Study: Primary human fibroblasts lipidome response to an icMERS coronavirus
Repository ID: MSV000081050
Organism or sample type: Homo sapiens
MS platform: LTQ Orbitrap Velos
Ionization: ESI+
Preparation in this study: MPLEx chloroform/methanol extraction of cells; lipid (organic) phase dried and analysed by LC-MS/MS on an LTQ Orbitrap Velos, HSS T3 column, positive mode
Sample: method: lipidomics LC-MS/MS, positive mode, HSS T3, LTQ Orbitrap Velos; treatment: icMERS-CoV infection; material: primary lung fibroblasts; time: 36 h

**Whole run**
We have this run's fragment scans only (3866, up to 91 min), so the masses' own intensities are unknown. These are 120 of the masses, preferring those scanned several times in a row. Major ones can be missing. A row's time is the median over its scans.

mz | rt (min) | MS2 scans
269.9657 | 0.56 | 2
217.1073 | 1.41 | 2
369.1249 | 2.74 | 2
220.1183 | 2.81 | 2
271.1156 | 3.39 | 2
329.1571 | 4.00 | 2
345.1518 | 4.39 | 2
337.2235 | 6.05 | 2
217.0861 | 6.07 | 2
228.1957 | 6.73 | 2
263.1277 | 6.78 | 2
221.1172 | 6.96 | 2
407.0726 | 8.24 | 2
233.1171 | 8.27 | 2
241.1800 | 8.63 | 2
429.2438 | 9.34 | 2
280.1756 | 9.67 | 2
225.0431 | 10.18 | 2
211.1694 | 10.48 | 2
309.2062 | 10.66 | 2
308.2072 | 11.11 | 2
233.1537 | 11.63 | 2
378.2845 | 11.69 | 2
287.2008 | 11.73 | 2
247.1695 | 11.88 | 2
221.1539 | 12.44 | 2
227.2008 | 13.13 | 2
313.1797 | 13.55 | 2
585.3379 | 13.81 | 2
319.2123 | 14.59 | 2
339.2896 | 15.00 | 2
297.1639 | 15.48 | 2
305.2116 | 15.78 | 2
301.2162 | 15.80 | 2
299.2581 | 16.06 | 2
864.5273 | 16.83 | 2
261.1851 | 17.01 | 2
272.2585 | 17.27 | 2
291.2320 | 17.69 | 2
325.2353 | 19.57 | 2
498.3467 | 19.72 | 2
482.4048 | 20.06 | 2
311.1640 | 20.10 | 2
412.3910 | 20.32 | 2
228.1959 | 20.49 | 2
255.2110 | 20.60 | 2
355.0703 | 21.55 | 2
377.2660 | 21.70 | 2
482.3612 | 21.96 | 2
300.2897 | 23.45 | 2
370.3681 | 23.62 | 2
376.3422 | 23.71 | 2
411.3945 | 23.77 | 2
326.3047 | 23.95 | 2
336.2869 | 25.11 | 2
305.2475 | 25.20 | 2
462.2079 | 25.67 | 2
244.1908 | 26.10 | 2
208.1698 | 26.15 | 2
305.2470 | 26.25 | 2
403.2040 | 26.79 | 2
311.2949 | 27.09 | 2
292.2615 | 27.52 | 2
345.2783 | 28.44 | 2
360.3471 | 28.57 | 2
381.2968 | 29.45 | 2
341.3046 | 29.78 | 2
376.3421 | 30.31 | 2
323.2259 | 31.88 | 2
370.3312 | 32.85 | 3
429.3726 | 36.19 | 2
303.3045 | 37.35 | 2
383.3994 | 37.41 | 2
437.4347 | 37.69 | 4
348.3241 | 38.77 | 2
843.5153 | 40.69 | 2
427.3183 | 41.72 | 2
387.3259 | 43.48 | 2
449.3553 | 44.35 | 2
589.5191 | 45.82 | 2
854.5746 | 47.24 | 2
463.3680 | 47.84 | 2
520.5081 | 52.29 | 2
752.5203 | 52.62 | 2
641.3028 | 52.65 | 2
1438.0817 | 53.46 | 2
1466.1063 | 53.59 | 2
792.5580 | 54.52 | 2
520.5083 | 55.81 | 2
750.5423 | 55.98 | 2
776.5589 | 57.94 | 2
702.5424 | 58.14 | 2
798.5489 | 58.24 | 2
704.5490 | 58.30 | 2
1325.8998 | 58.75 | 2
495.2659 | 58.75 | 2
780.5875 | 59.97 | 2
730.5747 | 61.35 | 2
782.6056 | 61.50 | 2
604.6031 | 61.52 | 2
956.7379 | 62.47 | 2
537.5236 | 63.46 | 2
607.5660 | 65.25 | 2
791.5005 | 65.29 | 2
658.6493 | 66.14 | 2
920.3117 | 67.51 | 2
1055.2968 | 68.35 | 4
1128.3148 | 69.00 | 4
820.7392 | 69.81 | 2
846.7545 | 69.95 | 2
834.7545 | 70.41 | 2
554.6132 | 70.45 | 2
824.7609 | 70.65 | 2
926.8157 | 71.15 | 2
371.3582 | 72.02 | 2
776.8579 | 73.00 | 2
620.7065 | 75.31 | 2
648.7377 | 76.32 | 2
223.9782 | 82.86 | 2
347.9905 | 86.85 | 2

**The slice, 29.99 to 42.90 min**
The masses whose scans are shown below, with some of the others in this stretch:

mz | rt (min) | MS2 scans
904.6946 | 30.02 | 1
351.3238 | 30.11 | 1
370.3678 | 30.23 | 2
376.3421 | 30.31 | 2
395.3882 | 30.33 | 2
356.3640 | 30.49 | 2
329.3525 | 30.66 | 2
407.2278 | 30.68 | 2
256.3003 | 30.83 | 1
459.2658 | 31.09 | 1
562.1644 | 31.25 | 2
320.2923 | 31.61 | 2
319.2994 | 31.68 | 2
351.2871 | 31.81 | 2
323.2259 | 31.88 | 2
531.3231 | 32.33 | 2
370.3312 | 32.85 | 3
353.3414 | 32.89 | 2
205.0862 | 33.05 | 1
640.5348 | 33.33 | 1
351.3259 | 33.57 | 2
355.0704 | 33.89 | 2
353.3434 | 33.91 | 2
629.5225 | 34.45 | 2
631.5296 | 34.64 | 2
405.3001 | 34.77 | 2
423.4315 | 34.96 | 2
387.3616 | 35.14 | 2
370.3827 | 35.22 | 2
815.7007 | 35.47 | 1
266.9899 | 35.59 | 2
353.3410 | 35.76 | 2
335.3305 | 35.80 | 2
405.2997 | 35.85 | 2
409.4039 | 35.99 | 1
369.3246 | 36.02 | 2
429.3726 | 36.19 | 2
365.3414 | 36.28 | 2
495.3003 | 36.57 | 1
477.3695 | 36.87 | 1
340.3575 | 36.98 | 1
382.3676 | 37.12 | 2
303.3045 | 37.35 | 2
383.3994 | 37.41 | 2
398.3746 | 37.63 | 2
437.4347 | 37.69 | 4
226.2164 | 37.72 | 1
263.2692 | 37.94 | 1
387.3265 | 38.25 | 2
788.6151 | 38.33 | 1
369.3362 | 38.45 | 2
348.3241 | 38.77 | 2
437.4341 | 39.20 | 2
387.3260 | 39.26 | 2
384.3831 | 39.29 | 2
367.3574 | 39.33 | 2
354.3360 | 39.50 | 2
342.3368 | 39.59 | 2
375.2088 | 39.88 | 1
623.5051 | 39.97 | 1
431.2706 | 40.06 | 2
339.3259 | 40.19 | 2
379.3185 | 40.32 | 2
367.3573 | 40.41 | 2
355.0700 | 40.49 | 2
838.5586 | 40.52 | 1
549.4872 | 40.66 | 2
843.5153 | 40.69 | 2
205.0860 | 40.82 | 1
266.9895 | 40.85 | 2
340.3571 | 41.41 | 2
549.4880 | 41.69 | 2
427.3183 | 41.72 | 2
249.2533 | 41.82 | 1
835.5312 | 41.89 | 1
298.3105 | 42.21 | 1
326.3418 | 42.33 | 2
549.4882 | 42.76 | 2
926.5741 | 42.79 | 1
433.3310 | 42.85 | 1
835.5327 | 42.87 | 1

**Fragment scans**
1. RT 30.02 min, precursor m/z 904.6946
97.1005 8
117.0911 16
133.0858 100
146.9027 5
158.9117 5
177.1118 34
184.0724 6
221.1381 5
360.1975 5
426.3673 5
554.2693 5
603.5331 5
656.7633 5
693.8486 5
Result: C46H98NO15+; most likely C46H94O15 as [M+NH4]+. No structure assigned.
Annotated peaks:
- m/z 97.1005 C7H13+
- m/z 117.0911 C6H13O2+
- m/z 133.0858 C6H13O3+
- m/z 177.1118 C8H17O4+
- m/z 221.1381 C10H21O5+
Structure candidates for C46H94O15 [M+NH4]+, most likely first:
- 51% CCCCCCCCCCCCCCCCCCOCCOCCOCCOCCOCCOCCOCCOCCOCCOCCOCCOCCOCCOCCO
- 49% none of these

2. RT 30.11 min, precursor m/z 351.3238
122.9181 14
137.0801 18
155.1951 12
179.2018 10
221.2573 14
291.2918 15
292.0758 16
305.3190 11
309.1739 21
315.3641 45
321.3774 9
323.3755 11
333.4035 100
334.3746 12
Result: Mass differences fit CH2O2 to 305.3190.

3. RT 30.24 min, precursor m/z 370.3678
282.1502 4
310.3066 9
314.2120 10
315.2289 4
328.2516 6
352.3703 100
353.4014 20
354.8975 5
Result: Best ion formula, uncertain: C23H48NO2+. Much of the strong signal is not assigned to this ion.

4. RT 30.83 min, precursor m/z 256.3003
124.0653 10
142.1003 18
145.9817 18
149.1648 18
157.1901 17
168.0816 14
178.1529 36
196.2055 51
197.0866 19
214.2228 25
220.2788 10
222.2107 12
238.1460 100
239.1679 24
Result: Best ion formula, uncertain: C17H38N+. A better scan would help confirm this. Much of the strong signal is not assigned to this ion.

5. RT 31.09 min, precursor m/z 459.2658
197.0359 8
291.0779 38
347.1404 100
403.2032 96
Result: Best ion formula, uncertain: C27H40O4P+.
Annotated peaks:
- m/z 197.0359 C9H10O3P+
- m/z 291.0779 C15H16O4P+ (C12H24 lost)
- m/z 347.1404 C19H24O4P+ (C8H16 lost)
- m/z 403.2032 C23H32O4P+ (C4H8 lost)

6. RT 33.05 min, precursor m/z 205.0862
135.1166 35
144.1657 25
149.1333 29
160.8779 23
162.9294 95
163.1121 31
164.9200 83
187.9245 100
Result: No annotation.

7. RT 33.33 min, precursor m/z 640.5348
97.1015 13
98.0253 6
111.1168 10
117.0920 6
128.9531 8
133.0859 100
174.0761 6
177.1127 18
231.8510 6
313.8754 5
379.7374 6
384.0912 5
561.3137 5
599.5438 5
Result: Best ion formula, uncertain: C34H74NO9+. The call may need more than this one scan.
Annotated peaks:
- m/z 97.1015 C7H13+
- m/z 111.1168 C8H15+
- m/z 174.0761 C7H12NO4+
Structure candidates for C34H70O9 [M+NH4]+, most likely first:
- 21% CCCCCCCCCCCCCCCCCCOCCOCCOCCOCCOCCOCCOCCOCCO
- 79% none of these

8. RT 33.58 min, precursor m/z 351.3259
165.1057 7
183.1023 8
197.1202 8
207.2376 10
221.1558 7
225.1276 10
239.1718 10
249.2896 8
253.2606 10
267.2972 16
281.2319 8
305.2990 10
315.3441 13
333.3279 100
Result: Composition C23H43O2+; not identified further. A better scan would help confirm this. Much of the strong signal is not assigned to this ion.

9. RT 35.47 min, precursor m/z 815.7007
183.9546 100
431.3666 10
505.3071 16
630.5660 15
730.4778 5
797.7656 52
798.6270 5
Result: Best ion formula, uncertain: C47H96N2O6P+.

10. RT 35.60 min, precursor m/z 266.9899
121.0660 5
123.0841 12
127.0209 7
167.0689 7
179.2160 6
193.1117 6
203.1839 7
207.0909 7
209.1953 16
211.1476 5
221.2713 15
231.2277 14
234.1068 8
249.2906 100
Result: Likely inorganic or metal-containing ion. A better scan would help confirm this.

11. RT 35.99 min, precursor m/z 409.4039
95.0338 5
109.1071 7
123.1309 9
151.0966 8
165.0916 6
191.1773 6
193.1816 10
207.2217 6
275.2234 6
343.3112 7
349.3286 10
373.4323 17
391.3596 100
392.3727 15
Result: Fragments with one fitting formula: 165.0916 C10H13O2+, 151.0966 C6H15O4+.

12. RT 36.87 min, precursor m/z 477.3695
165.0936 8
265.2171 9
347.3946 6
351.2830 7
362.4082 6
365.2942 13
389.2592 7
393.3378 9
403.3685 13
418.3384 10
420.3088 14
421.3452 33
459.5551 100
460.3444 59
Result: Mass differences fit NH3 to 460.3444, C2H2O3 to 403.3685.

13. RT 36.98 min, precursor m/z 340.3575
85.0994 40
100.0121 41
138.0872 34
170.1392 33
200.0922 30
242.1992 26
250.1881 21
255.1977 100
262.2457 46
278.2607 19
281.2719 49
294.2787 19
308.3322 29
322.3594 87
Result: Mass differences fit CH4O to 308.3322.

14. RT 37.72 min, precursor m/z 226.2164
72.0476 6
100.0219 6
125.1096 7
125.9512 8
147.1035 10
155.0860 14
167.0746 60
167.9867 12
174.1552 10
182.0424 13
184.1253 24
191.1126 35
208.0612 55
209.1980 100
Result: Unknown.

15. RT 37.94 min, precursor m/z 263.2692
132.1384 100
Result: Best ion formula, uncertain: C14H35N2O2+.
Annotated peaks:
- m/z 132.1384 C7H18NO+ (C7H17NO lost)

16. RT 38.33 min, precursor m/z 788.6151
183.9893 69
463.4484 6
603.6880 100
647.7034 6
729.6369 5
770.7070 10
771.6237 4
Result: Best ion formula, uncertain: C44H87NO8P+. Much of the strong signal is not assigned to this ion.

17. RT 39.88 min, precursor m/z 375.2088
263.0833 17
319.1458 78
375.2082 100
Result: Best ion formula, uncertain: C22H32O3P+. Class: Benzene and substituted derivatives.
Annotated peaks:
- m/z 263.0833 C14H16O3P+ (C8H16 lost)
- m/z 319.1458 C18H24O3P+ (C4H8 lost)
- m/z 375.2082 precursor
Structure candidates for C22H31O3P [M+H]+, most likely first:
- 7% bis(2-tert-butyl-4-methylphenyl) hydrogen phosphite, Cc1ccc(OP(O)Oc2ccc(C)cc2C(C)(C)C)c(C(C)(C)C)c1
- 5% bis(4-tert-butyl-2-methylphenyl) hydrogen phosphite, Cc1cc(C(C)(C)C)ccc1OP(O)Oc1ccc(C(C)(C)C)cc1C
- 88% none of these

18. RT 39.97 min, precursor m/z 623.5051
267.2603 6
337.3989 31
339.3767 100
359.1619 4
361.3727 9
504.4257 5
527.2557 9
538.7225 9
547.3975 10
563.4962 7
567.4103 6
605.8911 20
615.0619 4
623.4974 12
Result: Best ion formula, uncertain: C41H67O4+. A better scan would help confirm this. Much of the strong signal is not assigned to this ion.

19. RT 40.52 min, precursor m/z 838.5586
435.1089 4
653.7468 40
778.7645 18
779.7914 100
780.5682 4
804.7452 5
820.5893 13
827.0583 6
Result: Best ion formula, uncertain: C46H81NO10P+. Much of the strong signal is not assigned to this ion.

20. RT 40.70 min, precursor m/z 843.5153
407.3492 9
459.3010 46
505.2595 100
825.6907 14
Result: Best ion formula, uncertain: C46H77NaO10P+. A better scan would help confirm this.

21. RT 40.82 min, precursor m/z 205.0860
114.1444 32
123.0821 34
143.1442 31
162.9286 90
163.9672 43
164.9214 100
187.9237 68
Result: Likely inorganic or metal-containing ion.

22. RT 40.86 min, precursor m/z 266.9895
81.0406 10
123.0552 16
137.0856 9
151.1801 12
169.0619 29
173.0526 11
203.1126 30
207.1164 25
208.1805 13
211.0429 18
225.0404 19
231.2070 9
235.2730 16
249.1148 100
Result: Likely inorganic or metal-containing ion. A better scan would help confirm this.

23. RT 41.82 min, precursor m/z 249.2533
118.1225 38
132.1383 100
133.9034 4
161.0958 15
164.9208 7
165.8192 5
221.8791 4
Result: Fragments with one fitting formula: 132.1383 C7H18NO+, 118.1225 C6H16NO+.

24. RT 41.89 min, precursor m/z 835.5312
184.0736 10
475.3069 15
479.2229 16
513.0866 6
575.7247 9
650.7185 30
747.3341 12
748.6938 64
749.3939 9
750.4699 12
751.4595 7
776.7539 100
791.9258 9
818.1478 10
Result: Best ion formula, uncertain: C43H80O13P+. Another ion of the same compound would help confirm this. Much of the strong signal is not assigned to this ion.

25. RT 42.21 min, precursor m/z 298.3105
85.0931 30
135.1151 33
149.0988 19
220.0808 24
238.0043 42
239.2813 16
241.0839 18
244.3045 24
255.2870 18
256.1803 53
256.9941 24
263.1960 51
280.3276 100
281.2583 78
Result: Best ion formula, uncertain: C19H40NO+. Much of the strong signal is not assigned to this ion.

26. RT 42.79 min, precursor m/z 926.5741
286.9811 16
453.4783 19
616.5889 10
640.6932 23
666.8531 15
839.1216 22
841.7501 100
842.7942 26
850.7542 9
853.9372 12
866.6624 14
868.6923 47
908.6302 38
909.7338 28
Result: Best ion formula, uncertain: C49H85NO13P+. Much of the strong signal is not assigned to this ion.

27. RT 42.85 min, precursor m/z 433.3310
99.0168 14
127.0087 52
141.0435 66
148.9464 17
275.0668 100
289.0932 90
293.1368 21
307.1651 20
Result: Best ion formula, uncertain: C27H45O4+. A better scan would help confirm this. Much of the strong signal is not assigned to this ion.

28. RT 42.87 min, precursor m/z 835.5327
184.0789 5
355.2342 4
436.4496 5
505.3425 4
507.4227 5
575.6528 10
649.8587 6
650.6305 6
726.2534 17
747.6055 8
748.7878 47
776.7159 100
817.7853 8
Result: Best ion formula, uncertain: C43H80O13P+. Another ion of the same compound would help confirm this. Much of the strong signal is not assigned to this ion.

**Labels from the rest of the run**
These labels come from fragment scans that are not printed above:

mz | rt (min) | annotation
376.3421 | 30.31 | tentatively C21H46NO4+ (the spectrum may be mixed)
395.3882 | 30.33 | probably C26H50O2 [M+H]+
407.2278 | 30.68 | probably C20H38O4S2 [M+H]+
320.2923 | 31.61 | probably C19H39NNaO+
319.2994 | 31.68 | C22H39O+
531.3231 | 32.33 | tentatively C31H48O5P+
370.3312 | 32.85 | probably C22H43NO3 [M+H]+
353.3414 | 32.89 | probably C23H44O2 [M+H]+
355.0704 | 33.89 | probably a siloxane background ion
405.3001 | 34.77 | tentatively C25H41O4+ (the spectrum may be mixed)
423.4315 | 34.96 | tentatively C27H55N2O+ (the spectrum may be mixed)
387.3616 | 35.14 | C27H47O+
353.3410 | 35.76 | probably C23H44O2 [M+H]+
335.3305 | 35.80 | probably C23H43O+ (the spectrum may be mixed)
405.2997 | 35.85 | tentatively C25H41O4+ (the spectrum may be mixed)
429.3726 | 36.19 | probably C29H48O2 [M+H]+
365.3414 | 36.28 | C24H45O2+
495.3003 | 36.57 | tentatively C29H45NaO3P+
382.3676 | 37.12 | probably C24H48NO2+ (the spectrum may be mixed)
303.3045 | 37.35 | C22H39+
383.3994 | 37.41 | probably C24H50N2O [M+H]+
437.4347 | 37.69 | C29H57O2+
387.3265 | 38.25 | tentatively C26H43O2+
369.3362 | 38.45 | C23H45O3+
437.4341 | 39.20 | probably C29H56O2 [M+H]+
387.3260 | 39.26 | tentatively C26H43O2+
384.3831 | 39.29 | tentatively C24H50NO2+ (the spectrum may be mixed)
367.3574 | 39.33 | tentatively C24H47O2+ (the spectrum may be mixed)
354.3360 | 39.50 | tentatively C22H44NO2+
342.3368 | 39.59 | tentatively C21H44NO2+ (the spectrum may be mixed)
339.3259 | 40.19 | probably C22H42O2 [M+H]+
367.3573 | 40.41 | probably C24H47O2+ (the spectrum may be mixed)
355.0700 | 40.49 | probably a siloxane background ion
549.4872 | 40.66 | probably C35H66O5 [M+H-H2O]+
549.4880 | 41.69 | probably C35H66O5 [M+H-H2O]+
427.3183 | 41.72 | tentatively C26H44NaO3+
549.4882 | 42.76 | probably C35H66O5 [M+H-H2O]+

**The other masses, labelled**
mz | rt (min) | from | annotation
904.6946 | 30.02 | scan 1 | probably C46H94O15 [M+NH4]+
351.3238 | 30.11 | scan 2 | no label
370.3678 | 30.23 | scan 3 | tentatively C23H48NO2+ (the spectrum may be mixed)
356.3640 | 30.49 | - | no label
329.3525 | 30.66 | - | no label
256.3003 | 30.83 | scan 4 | tentatively C17H38N+ (the spectrum may be mixed)
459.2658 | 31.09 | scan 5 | tentatively C27H40O4P+
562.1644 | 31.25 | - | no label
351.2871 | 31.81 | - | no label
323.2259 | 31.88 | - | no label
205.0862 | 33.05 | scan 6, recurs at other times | no label (perhaps background, or a peak's tail)
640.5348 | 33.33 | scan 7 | tentatively C34H74NO9+
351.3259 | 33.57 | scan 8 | probably C23H43O2+ (the spectrum may be mixed)
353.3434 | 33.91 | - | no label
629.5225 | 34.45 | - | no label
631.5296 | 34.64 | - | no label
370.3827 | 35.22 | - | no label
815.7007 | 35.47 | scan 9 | tentatively C47H96N2O6P+
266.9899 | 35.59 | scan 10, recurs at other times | probably an inorganic or metal-containing ion (perhaps background, or a peak's tail)
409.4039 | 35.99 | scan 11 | no label
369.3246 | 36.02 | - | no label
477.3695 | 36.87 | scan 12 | no label
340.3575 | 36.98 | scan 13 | no label
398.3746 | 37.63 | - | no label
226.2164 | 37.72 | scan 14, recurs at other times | no label (perhaps background, or a peak's tail)
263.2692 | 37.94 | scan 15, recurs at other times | tentatively C14H35N2O2+ (perhaps background, or a peak's tail)
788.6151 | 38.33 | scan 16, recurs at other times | tentatively C44H87NO8P+ (the spectrum may be mixed) (perhaps background, or a peak's tail)
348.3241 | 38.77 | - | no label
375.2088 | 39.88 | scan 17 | tentatively C22H32O3P+
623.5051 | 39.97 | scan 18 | tentatively C41H67O4+ (the spectrum may be mixed)
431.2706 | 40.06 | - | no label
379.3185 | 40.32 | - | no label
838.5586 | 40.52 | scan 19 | tentatively C46H81NO10P+ (the spectrum may be mixed)
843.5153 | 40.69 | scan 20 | tentatively C46H77NaO10P+
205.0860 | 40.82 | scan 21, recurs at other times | probably an inorganic or metal-containing ion (perhaps background, or a peak's tail)
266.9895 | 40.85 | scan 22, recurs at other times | probably an inorganic or metal-containing ion (perhaps background, or a peak's tail)
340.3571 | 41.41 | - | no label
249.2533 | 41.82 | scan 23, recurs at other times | no label (perhaps background, or a peak's tail)
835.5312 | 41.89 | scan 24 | tentatively C43H80O13P+ (the spectrum may be mixed)
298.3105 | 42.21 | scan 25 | tentatively C19H40NO+ (the spectrum may be mixed)
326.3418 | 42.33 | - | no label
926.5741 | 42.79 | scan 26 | tentatively C49H85NO13P+ (the spectrum may be mixed)
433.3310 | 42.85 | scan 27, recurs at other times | tentatively C27H45O4+ (the spectrum may be mixed) (perhaps background, or a peak's tail)
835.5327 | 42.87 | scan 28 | tentatively C43H80O13P+ (the spectrum may be mixed)